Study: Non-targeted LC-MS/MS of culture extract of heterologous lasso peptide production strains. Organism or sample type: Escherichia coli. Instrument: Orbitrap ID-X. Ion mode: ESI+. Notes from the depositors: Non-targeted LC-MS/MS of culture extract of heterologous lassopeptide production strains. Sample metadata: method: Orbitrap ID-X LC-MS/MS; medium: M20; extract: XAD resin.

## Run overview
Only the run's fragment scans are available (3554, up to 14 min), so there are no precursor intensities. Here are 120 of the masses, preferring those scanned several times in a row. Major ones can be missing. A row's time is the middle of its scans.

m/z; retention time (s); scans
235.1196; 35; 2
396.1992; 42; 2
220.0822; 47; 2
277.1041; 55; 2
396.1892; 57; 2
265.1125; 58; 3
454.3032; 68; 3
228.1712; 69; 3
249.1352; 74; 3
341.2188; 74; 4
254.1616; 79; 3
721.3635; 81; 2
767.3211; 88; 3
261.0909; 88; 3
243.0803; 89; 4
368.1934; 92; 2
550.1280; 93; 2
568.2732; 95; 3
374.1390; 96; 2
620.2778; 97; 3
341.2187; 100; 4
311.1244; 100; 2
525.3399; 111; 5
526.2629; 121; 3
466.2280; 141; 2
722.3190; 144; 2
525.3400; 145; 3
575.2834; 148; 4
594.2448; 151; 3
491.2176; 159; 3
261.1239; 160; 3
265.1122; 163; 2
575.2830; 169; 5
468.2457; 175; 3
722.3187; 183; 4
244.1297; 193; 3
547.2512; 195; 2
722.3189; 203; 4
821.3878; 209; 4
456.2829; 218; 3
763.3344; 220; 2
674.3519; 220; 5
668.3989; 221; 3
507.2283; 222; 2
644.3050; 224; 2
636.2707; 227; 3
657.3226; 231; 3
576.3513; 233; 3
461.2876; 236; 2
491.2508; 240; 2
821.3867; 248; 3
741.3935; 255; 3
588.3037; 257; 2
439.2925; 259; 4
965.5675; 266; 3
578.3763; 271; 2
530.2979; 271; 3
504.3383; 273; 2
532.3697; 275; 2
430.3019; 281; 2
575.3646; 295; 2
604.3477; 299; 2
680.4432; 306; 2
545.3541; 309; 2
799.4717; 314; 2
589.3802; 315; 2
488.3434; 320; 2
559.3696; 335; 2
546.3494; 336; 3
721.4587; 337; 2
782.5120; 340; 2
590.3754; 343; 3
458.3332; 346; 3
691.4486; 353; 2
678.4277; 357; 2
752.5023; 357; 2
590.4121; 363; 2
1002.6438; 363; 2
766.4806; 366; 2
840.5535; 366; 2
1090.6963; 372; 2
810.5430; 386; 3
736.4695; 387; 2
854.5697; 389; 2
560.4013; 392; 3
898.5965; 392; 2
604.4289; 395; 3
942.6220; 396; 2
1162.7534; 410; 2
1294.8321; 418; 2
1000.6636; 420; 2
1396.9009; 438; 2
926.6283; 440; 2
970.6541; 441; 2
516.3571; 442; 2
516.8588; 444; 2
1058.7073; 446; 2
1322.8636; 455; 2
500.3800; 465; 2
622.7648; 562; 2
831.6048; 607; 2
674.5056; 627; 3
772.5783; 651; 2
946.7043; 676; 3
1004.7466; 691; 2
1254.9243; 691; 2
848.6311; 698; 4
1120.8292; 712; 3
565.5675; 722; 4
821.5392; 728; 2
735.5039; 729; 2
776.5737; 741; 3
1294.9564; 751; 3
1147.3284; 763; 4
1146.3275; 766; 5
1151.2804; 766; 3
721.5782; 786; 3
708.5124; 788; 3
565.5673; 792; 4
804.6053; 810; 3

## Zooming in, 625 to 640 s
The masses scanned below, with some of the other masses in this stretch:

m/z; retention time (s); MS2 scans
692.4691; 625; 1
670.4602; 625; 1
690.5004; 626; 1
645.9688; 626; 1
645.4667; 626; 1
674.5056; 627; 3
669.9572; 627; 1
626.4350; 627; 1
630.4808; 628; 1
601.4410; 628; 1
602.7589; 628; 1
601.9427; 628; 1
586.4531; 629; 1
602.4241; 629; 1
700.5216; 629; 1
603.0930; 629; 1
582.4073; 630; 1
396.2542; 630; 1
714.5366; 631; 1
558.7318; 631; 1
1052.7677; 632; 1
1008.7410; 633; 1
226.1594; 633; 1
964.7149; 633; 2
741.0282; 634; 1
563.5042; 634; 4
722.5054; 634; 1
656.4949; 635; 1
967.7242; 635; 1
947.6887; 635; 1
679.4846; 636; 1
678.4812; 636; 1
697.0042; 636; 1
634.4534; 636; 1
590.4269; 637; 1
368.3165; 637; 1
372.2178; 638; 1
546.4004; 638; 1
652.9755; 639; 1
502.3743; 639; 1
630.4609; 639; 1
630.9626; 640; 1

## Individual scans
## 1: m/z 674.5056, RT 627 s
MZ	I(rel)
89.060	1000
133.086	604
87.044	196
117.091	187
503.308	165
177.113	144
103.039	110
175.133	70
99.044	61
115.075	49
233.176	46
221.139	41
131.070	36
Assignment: Ion C33H72NO12+, likely [M+NH4]+ of C33H68O12; structure open. (p = 0.93).
Candidates for C33H68O12 [M+NH4]+, with the chance of each:
  26% CCCCCCCCCCCOCCOCCOCCOCCOCCOCCOCCOCCOCCOCCOCCO
  4% CCCCCCCCCC(C)OCCOCCOCCOCCOCCOCCOCCOCCOCCOCCOCCO (in silico)
  70% not listed
Peak assignments:
  87.044: C4H7O2+
  89.060: C4H9O2+
  99.044: C5H7O2+
  103.039: C4H7O3+
  115.075: C6H11O2+
  117.091: C6H13O2+
  175.133: C9H19O3+
  177.113: C8H17O4+
  221.139: C10H21O5+
  503.308: C22H47O12+

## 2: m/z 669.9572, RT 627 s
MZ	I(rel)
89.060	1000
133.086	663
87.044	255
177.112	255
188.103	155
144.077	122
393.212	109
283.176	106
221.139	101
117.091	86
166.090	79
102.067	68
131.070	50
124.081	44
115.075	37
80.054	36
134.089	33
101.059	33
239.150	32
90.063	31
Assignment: By mass alone: 144.077 C5H10N3O2+, 117.091 C6H13O2+, 89.060 C4H9O2+, 87.044 C4H7O2+. No formula scored well. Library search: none.

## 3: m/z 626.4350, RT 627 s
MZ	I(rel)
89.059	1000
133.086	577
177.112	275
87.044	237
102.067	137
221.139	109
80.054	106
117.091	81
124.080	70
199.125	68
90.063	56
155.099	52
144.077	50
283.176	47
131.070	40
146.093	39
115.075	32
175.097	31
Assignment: By mass alone: 117.091 C6H13O2+, 89.059 C4H9O2+, 87.044 C4H7O2+. No formula scored well. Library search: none.

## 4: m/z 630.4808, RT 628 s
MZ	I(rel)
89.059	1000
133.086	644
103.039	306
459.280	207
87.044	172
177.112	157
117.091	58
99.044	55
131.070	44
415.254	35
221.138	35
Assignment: Ion C31H68NO11+, likely [M+NH4]+ of C31H64O11; structure open. (p = 0.97). Likely class: Organooxygen compounds.
Candidates for C31H64O11 [M+NH4]+, with the chance of each:
  13% CCCCCCCCCCCOCCOCCOCCOCCOCCOCCOCCOCCOCCOCCO
  3% CCCCCCCCCC(C)OCCOCCOCCOCCOCCOCCOCCOCCOCCOCCO (in silico)
  84% not listed
Peak assignments:
  87.044: C4H7O2+
  89.059: C4H9O2+
  99.044: C5H7O2+
  103.039: C4H7O3+
  117.091: C6H13O2+
  131.070: C6H11O3+
  177.112: C8H17O4+
  459.280: C20H43O11+

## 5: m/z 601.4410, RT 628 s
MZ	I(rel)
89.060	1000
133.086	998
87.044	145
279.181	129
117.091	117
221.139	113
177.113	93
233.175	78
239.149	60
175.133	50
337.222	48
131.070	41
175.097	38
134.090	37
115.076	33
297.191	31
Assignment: By mass alone: 117.091 C6H13O2+, 89.060 C4H9O2+, 87.044 C4H7O2+. No formula scored well. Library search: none.

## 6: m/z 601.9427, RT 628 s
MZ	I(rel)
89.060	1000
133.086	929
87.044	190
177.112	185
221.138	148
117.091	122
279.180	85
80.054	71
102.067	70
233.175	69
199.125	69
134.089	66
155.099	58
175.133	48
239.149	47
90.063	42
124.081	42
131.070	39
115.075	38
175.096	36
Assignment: By mass alone: 117.091 C6H13O2+, 89.060 C4H9O2+, 87.044 C4H7O2+. No formula scored well. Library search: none.

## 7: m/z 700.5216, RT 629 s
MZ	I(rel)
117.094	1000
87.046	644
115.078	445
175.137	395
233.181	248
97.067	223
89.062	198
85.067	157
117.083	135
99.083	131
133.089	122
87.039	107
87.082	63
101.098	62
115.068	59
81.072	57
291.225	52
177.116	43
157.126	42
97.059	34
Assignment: Best ion formula, uncertain: C35H74NO12+. This ion alone may not settle the call. Much of the strong signal is not assigned to this ion.

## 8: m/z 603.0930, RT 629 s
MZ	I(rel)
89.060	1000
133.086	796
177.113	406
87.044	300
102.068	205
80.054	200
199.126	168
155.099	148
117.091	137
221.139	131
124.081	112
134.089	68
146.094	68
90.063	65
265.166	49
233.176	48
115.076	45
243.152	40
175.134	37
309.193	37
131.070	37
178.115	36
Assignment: By mass alone: 117.091 C6H13O2+, 89.060 C4H9O2+, 87.044 C4H7O2+. No formula scored well. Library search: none.

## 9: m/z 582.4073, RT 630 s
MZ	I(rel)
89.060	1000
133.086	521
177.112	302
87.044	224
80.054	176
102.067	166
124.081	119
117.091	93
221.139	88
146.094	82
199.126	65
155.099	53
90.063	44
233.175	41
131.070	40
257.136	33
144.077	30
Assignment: By mass alone: 117.091 C6H13O2+, 89.060 C4H9O2+, 87.044 C4H7O2+. No formula scored well. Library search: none.

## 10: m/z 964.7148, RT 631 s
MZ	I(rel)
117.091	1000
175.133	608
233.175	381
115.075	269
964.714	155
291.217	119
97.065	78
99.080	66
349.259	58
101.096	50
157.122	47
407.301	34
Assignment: [M+NH4]+ of C48H98O17, probably CC(O)COC(C)COC(C)COC(C)COC(C)COC(C)COC(C)COC(C)COC(C)COC(C)COC(C)COC(C)COC(C)COC(C)COC(C)COC(C)CO. (p = 0.74). Likely class: Organooxygen compounds.
Candidates for C48H98O17 [M+NH4]+, with the chance of each:
  74% CC(O)COC(C)COC(C)COC(C)COC(C)COC(C)COC(C)COC(C)COC(C)COC(C)COC(C)COC(C)COC(C)COC(C)COC(C)COC(C)CO
  26% not listed
Peak assignments:
  97.065: C6H9O+
  99.080: C6H11O+
  101.096: C6H13O+
  115.075: C6H11O2+
  117.091: C6H13O2+
  157.122: C9H17O2+
  175.133: C9H19O3+
  233.175: C12H25O4+
  291.217: C15H31O5+
  349.259: C18H37O6+
  964.714: C48H102NO17+ (precursor)

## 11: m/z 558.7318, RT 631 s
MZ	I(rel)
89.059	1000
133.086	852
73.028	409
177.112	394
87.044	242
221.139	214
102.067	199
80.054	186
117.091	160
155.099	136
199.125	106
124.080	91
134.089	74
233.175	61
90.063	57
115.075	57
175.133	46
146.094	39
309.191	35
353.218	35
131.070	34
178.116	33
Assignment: By mass alone: 117.091 C6H13O2+, 115.075 C6H11O2+, 89.059 C4H9O2+, 87.044 C4H7O2+, 73.028 C3H5O2+. No formula scored well. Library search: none.

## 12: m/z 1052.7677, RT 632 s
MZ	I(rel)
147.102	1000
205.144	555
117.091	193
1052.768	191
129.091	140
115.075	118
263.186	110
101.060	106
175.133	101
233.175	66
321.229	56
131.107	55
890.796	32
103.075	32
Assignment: By mass alone: 147.102 C7H15O3+, 131.107 C7H15O2+, 129.091 C7H13O2+, 117.091 C6H13O2+, 115.075 C6H11O2+, 101.060 C5H9O2+. No formula scored well. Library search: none.

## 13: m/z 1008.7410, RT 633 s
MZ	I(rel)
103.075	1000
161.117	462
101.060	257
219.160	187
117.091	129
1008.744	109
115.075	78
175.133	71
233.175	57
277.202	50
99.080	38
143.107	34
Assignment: By mass alone: 161.117 C8H17O3+, 117.091 C6H13O2+, 115.075 C6H11O2+, 103.075 C5H11O2+, 101.060 C5H9O2+. No formula scored well. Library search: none.

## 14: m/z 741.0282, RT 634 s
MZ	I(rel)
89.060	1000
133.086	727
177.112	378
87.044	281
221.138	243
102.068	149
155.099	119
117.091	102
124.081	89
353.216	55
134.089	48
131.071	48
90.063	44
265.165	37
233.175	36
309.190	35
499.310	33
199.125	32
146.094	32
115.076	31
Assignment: By mass alone: 117.091 C6H13O2+, 89.060 C4H9O2+, 87.044 C4H7O2+. No formula scored well. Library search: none.

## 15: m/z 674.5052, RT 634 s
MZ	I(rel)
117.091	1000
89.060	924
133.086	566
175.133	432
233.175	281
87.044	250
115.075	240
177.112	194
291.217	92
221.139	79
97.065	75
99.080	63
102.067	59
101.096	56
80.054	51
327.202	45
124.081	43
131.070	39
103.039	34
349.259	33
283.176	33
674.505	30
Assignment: [M+NH4]+ of C33H68O12; a weak lead is PPG (11), CC(O)COC(C)COC(C)COC(C)COC(C)COC(C)COC(C)COC(C)COC(C)COC(C)COC(C)CO or something close to it. (p = 0.51). Likely class: Organooxygen compounds.
Candidates for C33H68O12 [M+NH4]+, with the chance of each:
  13% PPG (11), CC(O)COC(C)COC(C)COC(C)COC(C)COC(C)COC(C)COC(C)COC(C)COC(C)COC(C)CO
  87% not listed
Peak assignments:
  87.044: C4H7O2+
  89.060: C4H9O2+
  97.065: C6H9O+
  99.080: C6H11O+
  101.096: C6H13O+
  115.075: C6H11O2+
  117.091: C6H13O2+
  175.133: C9H19O3+
  177.112: C8H17O4+
  221.139: C10H21O5+
  233.175: C12H25O4+
  291.217: C15H31O5+
  327.202: C14H31O8+
  674.505: C33H72NO12+ (precursor)

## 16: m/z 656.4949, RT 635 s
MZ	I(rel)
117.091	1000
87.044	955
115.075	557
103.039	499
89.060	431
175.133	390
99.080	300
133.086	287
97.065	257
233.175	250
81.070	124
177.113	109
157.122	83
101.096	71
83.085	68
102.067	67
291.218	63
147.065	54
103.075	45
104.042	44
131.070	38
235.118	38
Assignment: Best ion formula, uncertain: C33H70NO11+. (p = 0.53).
Peak assignments:
  81.070: C6H9+
  83.085: C6H11+
  87.044: C4H7O2+
  89.060: C4H9O2+
  97.065: C6H9O+
  99.080: C6H11O+
  101.096: C6H13O+
  103.039: C4H7O3+
  103.075: C5H11O2+
  115.075: C6H11O2+
  117.091: C6H13O2+
  147.065: C6H11O4+
  157.122: C9H17O2+
  175.133: C9H19O3+
  177.113: C8H17O4+
  233.175: C12H25O4+

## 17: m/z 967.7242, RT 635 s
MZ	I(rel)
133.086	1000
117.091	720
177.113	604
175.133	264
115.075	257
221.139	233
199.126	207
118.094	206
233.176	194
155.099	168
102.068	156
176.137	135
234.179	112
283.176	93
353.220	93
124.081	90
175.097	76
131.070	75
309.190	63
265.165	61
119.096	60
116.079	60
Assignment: By mass alone: 131.070 C6H11O3+, 117.091 C6H13O2+, 115.075 C6H11O2+. No formula scored well. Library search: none.

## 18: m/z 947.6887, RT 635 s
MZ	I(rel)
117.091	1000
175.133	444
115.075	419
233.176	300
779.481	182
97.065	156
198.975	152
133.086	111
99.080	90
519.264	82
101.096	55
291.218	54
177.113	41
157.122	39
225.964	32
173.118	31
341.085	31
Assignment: Elutes with scan 10, and together they fit one molecule, C48H98O17, as [M+NH4]+ there and [M+H]+ here. [M+H]+ of C48H98O17, probably CC(O)COC(C)COC(C)COC(C)COC(C)COC(C)COC(C)COC(C)COC(C)COC(C)COC(C)COC(C)COC(C)COC(C)COC(C)COC(C)CO. (p = 0.71). Likely class: Organooxygen compounds.
Candidates for C48H98O17 [M+H]+, with the chance of each:
  71% CC(O)COC(C)COC(C)COC(C)COC(C)COC(C)COC(C)COC(C)COC(C)COC(C)COC(C)COC(C)COC(C)COC(C)COC(C)COC(C)CO
  6% OCCCOCCCOCCCOCCCOCCCOCCCOCCCOCCCOCCCOCCCOCCCOCCCOCCCOCCCOCCCOCCCO
  23% not listed
Peak assignments:
  97.065: C6H9O+
  99.080: C6H11O+
  101.096: C6H13O+
  115.075: C6H11O2+
  117.091: C6H13O2+
  175.133: C9H19O3+
  177.113: C8H17O4+
  233.176: C12H25O4+
  519.264: C21H43O14+

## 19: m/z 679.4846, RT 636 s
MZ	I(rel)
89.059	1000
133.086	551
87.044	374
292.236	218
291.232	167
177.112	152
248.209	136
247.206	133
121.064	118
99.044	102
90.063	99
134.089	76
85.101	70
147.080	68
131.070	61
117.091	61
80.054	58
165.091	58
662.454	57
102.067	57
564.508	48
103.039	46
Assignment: [M+NH4]+ of C35H64O11; a weak lead is CCCCCCCCCc1ccc(OCCOCCOCCOCCOCCOCCOCCOCCOCCOCCO)cc1 or something close to it. The selected precursor is its M+1 isotope peak. (p = 0.51)

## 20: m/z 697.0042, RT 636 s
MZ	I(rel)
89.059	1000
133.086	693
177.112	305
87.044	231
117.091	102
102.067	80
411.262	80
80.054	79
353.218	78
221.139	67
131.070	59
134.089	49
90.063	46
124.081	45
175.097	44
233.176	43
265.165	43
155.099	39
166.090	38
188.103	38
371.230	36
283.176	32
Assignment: By mass alone: 131.070 C6H11O3+, 117.091 C6H13O2+, 89.059 C4H9O2+, 87.044 C4H7O2+. No formula scored well. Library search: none.

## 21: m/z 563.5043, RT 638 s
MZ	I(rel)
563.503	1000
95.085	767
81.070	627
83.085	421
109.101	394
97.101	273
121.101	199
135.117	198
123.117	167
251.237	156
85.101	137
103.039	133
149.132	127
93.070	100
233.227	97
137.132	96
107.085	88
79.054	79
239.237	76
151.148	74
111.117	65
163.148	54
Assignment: Composition C36H67O4+; not identified further. (p = 0.92).
Peak assignments:
  79.054: C6H7+
  81.070: C6H9+
  83.085: C6H11+
  85.101: C6H13+
  93.070: C7H9+
  95.085: C7H11+
  97.101: C7H13+
  103.039: C4H7O3+
  107.085: C8H11+
  109.101: C8H13+
  111.117: C8H15+
  121.101: C9H13+
  123.117: C9H15+
  135.117: C10H15+
  137.132: C10H17+
  149.132: C11H17+
  151.148: C11H19+
  163.148: C12H19+
  233.227: C17H29+
  239.237: C16H31O+
  251.237: C17H31O+
  563.503: C36H67O4+ (precursor)

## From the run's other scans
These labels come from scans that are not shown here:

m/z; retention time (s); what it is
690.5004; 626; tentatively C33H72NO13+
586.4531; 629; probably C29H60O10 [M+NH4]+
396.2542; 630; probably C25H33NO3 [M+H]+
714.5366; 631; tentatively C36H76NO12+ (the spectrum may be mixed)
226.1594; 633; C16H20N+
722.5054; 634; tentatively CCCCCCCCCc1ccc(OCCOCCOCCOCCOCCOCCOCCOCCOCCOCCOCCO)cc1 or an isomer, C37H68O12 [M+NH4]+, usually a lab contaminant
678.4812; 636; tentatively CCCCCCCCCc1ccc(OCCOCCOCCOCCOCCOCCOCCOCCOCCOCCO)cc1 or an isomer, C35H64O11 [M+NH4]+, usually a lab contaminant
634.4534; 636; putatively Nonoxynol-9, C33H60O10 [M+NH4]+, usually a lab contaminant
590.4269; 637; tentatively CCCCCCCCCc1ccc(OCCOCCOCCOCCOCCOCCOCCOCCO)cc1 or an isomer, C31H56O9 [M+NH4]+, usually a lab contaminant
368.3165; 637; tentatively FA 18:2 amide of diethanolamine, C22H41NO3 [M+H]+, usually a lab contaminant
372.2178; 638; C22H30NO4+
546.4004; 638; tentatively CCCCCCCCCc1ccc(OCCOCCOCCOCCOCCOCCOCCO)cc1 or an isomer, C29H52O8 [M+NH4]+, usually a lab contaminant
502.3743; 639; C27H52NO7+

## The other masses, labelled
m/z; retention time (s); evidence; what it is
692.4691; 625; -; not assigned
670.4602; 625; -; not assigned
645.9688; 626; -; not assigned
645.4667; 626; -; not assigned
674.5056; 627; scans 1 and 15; tentatively PPG (11) or an isomer, C33H68O12 [M+NH4]+, usually a lab contaminant
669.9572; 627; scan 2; not assigned
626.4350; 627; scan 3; not assigned
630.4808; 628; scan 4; probably C31H64O11 [M+NH4]+
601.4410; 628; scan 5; not assigned
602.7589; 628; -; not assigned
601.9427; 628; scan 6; not assigned
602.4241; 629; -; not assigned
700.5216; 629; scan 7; tentatively C35H74NO12+ (the spectrum may be mixed)
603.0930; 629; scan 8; not assigned
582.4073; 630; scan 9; not assigned
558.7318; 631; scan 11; not assigned
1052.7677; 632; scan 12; not assigned
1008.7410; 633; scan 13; not assigned
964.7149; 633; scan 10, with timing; probably [M+NH4]+ of the molecule that gives 947.6887 (C48H98O17), usually a lab contaminant
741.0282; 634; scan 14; not assigned
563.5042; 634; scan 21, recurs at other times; C36H67O4+ (perhaps background, or a peak's tail)
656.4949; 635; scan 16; tentatively C33H70NO11+
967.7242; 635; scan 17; not assigned
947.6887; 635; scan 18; likely CC(O)COC(C)COC(C)COC(C)COC(C)COC(C)COC(C)COC(C)COC(C)COC(C)COC(C)COC(C)COC(C)COC(C)COC(C)COC(C)CO, C48H98O17 [M+H]+, usually a lab contaminant
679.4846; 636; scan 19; perhaps an isotope peak of C35H68NO11+
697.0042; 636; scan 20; not assigned
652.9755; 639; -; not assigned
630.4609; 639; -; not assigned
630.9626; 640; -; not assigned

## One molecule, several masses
- At 635 s, 2 masses probably come from one molecule, likely CC(O)COC(C)COC(C)COC(C)COC(C)COC(C)COC(C)COC(C)COC(C)COC(C)COC(C)COC(C)COC(C)COC(C)COC(C)COC(C)CO (C48H98O17), usually a lab contaminant: 947.6887 [M+H]+ and 964.7149 [M+NH4]+.